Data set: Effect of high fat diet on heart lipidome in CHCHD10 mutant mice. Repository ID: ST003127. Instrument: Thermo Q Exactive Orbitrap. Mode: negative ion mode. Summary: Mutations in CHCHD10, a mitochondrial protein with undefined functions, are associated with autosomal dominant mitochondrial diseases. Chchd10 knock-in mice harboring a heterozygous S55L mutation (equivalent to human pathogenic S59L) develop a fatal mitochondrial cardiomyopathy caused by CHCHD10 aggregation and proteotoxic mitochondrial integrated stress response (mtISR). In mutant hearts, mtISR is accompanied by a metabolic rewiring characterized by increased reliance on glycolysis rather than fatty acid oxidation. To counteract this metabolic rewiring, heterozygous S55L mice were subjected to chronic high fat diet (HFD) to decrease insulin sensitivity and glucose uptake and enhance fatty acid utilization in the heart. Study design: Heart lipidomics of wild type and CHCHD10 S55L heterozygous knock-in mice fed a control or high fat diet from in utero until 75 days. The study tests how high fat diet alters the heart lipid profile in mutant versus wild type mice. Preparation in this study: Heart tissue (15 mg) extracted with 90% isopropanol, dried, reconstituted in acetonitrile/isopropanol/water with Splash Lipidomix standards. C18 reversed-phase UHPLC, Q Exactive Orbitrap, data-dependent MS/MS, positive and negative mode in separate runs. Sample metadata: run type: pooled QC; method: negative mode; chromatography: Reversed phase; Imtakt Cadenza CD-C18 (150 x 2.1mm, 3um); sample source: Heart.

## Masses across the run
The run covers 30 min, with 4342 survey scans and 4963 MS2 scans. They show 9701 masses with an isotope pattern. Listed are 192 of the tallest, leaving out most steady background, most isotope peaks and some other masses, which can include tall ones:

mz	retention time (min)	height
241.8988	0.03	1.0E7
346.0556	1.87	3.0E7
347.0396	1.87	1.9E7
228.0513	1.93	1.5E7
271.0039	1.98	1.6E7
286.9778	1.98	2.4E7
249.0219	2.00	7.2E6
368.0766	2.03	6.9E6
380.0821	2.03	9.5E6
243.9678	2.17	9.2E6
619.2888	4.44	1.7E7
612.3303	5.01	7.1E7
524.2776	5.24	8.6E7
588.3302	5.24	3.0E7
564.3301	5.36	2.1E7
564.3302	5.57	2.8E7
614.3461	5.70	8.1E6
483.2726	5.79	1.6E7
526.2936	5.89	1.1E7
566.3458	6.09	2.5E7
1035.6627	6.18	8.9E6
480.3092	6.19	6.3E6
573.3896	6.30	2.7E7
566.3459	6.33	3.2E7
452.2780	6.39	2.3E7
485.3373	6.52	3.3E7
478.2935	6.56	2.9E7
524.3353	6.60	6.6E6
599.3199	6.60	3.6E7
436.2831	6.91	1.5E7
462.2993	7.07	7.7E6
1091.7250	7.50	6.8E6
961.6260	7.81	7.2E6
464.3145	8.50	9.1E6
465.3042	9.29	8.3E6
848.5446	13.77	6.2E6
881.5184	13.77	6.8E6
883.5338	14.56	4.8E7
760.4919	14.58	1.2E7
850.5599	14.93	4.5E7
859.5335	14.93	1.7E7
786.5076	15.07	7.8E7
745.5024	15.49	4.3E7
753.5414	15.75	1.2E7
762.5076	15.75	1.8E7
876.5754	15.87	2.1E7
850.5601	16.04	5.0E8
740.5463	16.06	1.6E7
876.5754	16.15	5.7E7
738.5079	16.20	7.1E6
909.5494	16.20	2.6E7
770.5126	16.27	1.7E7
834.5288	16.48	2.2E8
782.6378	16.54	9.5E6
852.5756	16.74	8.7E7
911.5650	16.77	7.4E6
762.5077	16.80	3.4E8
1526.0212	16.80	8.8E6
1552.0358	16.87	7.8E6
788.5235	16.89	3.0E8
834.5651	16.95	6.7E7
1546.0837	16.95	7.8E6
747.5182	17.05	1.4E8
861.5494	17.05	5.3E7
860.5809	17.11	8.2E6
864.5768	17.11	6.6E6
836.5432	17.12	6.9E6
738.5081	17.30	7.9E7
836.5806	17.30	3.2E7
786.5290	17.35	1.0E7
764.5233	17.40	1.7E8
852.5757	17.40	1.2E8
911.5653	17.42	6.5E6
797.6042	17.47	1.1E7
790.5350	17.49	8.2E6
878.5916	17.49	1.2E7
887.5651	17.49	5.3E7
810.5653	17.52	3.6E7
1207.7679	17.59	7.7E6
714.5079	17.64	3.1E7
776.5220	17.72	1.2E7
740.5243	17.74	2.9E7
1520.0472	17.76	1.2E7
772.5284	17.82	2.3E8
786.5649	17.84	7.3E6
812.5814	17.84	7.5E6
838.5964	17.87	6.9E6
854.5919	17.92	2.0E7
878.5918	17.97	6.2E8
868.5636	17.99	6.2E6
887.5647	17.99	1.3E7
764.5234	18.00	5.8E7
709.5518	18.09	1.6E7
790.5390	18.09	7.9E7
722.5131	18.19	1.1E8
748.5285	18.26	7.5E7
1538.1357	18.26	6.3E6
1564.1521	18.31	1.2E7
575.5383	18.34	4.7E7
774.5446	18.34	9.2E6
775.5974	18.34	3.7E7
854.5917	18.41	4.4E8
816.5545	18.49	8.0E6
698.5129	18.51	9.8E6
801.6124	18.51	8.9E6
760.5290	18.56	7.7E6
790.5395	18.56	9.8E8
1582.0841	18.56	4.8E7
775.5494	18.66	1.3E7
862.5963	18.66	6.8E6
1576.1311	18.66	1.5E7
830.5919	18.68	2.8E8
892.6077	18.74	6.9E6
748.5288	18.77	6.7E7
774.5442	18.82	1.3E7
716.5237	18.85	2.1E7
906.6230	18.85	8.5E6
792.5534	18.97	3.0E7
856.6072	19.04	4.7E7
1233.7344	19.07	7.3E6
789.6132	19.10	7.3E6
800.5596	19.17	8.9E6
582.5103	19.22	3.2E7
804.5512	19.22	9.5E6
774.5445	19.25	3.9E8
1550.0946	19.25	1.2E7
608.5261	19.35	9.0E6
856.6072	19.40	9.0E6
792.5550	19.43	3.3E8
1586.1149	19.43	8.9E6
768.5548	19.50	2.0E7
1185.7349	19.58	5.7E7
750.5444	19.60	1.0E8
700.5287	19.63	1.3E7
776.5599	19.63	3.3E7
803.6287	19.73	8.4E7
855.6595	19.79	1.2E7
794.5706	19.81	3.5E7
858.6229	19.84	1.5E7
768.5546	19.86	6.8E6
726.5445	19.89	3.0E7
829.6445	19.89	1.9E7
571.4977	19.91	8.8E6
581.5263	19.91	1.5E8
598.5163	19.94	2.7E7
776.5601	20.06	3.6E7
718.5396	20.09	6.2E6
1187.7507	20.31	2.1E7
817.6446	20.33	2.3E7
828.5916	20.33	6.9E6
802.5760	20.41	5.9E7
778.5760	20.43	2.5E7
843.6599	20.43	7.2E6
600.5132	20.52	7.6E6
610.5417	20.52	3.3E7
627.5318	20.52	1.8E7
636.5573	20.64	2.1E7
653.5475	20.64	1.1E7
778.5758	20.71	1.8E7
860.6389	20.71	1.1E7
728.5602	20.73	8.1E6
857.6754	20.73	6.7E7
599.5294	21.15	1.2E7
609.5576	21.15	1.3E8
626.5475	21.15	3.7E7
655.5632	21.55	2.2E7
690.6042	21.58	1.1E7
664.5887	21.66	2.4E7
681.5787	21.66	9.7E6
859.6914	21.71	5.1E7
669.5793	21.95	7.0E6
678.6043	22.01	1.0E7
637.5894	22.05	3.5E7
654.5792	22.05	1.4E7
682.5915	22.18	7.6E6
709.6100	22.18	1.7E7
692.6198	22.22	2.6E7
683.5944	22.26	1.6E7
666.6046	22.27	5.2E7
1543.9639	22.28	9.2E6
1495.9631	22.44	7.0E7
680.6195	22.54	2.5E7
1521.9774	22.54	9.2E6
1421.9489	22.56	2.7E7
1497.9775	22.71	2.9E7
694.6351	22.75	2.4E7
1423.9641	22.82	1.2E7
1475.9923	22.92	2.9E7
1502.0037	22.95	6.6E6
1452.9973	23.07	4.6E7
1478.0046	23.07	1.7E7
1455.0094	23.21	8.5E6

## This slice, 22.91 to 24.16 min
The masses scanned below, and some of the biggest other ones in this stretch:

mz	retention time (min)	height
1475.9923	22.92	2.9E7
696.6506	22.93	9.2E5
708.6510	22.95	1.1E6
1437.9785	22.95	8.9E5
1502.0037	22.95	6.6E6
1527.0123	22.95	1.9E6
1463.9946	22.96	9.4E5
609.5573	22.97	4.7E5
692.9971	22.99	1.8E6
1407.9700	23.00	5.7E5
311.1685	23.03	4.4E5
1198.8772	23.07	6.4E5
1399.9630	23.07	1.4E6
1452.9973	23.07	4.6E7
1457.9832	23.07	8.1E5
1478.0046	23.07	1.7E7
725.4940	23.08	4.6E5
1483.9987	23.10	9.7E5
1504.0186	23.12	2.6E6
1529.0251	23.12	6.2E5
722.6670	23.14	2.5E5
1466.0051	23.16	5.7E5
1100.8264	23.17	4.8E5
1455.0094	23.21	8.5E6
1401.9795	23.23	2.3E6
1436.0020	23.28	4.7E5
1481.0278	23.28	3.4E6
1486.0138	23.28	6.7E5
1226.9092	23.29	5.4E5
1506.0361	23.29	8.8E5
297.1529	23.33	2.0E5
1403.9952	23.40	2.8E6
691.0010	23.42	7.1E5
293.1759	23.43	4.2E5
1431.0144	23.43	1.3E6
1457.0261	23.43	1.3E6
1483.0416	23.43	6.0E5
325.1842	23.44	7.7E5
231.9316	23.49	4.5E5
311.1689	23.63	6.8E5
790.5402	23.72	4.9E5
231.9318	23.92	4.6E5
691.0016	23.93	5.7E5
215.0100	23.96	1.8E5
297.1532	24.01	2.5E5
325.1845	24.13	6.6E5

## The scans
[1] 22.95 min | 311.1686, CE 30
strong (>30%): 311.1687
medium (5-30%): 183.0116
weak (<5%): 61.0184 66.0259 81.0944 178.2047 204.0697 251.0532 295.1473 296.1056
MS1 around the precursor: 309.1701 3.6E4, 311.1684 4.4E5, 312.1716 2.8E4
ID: Best ion formula, uncertain: C17H27O3S-.
Peak assignments: 183.0116 = C8H7O3S- | 311.1687 = precursor
Possible structures for C17H28O3S [M-H]- (probability): C11-LAS, CCCCCCC(CCCC)c1ccc(S(=O)(=O)O)cc1 (0.26) | 4-undecan-3-ylbenzenesulfonic acid, CCCCCCCCC(CC)c1ccc(S(=O)(=O)O)cc1 (0.10) | 4-undecylbenzenesulfonic acid, CCCCCCCCCCCc1ccc(S(=O)(=O)O)cc1 (0.03) | none of these (0.61)

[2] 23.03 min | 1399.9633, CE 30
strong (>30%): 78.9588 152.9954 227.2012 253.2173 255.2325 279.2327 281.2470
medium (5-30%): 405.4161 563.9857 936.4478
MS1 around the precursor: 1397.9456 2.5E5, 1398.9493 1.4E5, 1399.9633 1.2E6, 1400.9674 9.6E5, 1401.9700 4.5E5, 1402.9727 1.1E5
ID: Best ion formula, uncertain: C77H141O17P2-.
Peak assignments: 78.9588 = O3P- | 152.9954 = C3H6O5P- | 227.2012 = C14H27O2- | 253.2173 = C16H29O2- | 255.2325 = C16H31O2- | 279.2327 = C18H31O2-

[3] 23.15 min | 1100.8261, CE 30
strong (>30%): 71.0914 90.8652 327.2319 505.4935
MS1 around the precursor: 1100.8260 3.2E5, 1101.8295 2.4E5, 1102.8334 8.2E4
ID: Best ion formula, uncertain: C65H115NO10P-.

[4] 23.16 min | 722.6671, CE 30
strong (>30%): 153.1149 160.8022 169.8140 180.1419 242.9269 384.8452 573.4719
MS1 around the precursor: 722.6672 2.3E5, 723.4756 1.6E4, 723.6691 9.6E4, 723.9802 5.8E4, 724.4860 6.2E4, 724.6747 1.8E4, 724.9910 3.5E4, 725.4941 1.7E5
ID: Best ion formula, uncertain: C45H88NO5-. This scan alone may not settle the call. Much of the strong signal is not assigned to this ion.

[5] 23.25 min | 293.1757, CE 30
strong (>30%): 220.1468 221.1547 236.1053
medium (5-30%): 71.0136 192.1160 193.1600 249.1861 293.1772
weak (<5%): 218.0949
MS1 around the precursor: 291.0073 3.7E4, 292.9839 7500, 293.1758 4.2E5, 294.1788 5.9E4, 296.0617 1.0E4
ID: [M-H]- of C17H26O4; probably CC(C)(C)C1=CC(O)(CCC(=O)O)C=C(C(C)(C)C)C1=O or a near isomer.
Peak assignments: 71.0136 = C3H3O2- | 193.1600 = C13H21O- | 220.1468 = C14H20O2-• | 221.1547 = C14H21O2- | 236.1053 = C13H16O4-• | 249.1861 = C16H25O2- | 293.1772 = precursor
Possible structures for C17H26O4 [M-H]- (probability): CC(C)(C)C1=CC(O)(CCC(=O)O)C=C(C(C)(C)C)C1=O (0.46) | none of these (0.54)

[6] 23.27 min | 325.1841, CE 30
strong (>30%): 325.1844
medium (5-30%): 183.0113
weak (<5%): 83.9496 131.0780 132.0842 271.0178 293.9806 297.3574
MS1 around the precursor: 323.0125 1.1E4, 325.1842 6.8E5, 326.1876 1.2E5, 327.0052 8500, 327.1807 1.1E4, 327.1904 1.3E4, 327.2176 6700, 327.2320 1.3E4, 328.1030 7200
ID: Likely formula C18H30O3S ([M-H]-, ion C18H29O3S-). Class: Benzene and substituted derivatives.
Peak assignments: 183.0113 = C8H7O3S- | 325.1844 = precursor

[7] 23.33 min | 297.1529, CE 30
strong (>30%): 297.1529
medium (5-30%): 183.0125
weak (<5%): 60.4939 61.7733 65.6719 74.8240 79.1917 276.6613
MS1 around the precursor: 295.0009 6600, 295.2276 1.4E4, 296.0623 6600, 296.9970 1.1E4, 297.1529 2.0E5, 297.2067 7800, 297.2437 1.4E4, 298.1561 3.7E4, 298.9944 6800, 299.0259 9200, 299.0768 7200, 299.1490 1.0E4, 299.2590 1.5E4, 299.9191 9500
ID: Best ion formula, uncertain: C16H25O3S-. This scan alone may not settle the call.

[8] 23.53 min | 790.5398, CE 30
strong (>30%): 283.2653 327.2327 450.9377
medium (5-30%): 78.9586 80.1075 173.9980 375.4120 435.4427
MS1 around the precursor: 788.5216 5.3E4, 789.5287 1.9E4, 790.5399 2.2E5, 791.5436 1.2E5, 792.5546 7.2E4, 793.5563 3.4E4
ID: Composition C45H77NO8P-; not identified further.

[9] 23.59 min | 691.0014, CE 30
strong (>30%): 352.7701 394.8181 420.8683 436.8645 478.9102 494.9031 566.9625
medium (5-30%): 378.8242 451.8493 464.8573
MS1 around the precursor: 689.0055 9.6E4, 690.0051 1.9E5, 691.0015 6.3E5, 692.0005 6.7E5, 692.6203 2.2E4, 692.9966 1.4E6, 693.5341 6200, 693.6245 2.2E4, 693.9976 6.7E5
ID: Reads as inorganic or metal-containing ion.

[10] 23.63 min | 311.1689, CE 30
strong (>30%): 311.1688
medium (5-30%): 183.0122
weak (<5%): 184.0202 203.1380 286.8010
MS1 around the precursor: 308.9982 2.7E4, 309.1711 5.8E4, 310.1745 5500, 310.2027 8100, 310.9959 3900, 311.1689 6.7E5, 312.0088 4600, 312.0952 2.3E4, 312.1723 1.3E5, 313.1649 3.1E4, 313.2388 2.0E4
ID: Best ion formula, uncertain: C17H27O3S-.
Peak assignments: 183.0122 = C8H7O3S- | 311.1688 = precursor
Possible structures for C17H28O3S [M-H]- (probability): 4-undecan-3-ylbenzenesulfonic acid, CCCCCCCCC(CC)c1ccc(S(=O)(=O)O)cc1 (0.27) | 4-undecylbenzenesulfonic acid, CCCCCCCCCCCc1ccc(S(=O)(=O)O)cc1 (0.05) | none of these (0.68)

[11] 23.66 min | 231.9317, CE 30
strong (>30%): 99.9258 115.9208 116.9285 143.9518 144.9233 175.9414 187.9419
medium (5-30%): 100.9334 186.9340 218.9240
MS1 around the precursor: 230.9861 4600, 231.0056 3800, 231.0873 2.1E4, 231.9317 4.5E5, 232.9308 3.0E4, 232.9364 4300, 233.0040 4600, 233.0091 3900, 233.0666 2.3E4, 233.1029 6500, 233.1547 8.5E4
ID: Reads as inorganic or metal-containing ion.

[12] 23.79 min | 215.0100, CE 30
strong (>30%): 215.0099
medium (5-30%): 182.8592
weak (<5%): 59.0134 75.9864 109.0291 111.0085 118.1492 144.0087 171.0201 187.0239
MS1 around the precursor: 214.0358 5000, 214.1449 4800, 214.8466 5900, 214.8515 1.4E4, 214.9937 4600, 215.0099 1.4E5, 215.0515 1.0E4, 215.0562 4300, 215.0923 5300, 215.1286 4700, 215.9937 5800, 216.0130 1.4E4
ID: Reads as inorganic or metal-containing ion.

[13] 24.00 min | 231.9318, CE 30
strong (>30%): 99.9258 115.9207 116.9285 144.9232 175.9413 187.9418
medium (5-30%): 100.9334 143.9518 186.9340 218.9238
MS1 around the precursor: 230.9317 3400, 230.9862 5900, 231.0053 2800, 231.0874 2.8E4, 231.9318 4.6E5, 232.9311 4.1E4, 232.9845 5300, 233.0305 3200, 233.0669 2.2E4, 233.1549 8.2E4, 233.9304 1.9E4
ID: Reads as inorganic or metal-containing ion.

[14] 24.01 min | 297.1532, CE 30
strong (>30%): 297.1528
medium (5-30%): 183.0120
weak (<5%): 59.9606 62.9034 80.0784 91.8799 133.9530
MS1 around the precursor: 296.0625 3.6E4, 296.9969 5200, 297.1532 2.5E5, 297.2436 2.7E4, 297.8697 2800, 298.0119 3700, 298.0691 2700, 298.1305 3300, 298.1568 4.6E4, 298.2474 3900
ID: Best ion formula, uncertain: C16H25O3S-.
Peak assignments: 183.0120 = C8H7O3S- | 297.1528 = precursor
Possible structures for C16H26O3S [M-H]- (probability): 4-decan-3-ylbenzenesulfonic acid, CCCCCCCC(CC)c1ccc(S(=O)(=O)O)cc1 (0.12) | none of these (0.88)

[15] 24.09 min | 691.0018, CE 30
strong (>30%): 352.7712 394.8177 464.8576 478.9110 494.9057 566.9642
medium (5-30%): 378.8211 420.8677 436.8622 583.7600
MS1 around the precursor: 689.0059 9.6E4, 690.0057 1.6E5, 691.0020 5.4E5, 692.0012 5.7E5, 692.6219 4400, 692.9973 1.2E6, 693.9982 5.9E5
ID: Reads as inorganic or metal-containing ion.

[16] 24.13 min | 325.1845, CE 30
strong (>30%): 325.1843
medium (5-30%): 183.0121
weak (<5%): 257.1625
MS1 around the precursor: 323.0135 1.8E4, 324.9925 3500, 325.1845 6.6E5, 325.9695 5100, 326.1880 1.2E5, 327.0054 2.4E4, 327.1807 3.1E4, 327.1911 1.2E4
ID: Likely formula C18H30O3S ([M-H]-, ion C18H29O3S-). This scan alone may not settle the call.
Peak assignments: 183.0121 = C8H7O3S- | 325.1843 = precursor
Possible structures for C18H30O3S [M-H]- (probability): Dodecylbenzenesulfonic acid, CCCCCCCCCCCCc1ccc(S(=O)(=O)O)cc1 (0.36) | 4-dodecan-3-ylbenzenesulfonic acid, CCCCCCCCCC(CC)c1ccc(S(=O)(=O)O)cc1 (0.10) | 2-dodecylbenzenesulfonic acid, CCCCCCCCCCCCc1ccccc1S(=O)(=O)O (0.03) | 3-dodecylbenzenesulfonic acid, CCCCCCCCCCCCc1cccc(S(=O)(=O)O)c1 (0.03) | none of these (0.48)

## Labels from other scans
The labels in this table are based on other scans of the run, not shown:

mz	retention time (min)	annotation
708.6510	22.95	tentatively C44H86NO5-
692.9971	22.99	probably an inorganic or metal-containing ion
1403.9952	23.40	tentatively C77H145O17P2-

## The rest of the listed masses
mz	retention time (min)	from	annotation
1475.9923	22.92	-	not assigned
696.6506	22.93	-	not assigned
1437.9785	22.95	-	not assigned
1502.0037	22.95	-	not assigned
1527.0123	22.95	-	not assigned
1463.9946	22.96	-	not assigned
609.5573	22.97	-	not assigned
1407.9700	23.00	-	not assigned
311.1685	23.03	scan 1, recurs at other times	tentatively C17H27O3S- (perhaps background, or a peak's tail)
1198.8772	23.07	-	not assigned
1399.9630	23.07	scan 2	tentatively C77H141O17P2-
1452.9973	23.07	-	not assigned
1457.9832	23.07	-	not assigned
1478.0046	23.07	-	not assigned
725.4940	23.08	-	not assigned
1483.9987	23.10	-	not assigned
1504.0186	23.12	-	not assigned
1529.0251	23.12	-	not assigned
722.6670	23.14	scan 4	tentatively C45H88NO5- (the spectrum may be mixed)
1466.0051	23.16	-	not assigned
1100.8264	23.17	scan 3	tentatively C65H115NO10P-
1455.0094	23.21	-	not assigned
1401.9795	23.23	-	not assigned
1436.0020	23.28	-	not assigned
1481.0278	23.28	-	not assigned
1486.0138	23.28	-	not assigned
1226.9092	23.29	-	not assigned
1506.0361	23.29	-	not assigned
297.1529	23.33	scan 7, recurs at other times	tentatively C16H25O3S- (perhaps background, or a peak's tail)
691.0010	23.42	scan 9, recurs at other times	probably an inorganic or metal-containing ion (perhaps background, or a peak's tail)
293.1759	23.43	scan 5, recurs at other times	likely CC(C)(C)C1=CC(O)(CCC(=O)O)C=C(C(C)(C)C)C1=O or an isomer, C17H26O4 [M-H]-, usually a lab contaminant (perhaps background, or a peak's tail)
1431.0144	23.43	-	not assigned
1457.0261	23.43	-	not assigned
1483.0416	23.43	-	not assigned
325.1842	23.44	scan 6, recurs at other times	probably C18H30O3S [M-H]- (perhaps background, or a peak's tail)
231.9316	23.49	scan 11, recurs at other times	probably an inorganic or metal-containing ion (perhaps background, or a peak's tail)
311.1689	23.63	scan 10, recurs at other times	tentatively C17H27O3S- (perhaps background, or a peak's tail)
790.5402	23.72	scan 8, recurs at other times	probably C45H77NO8P- (perhaps background, or a peak's tail)
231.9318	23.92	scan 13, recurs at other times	probably an inorganic or metal-containing ion (perhaps background, or a peak's tail)
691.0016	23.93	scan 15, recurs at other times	probably an inorganic or metal-containing ion (perhaps background, or a peak's tail)
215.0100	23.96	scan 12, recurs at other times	probably an inorganic or metal-containing ion (perhaps background, or a peak's tail)
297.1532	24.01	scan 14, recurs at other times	tentatively C16H25O3S- (perhaps background, or a peak's tail)
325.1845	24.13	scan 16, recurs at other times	probably C18H30O3S [M-H]- (perhaps background, or a peak's tail)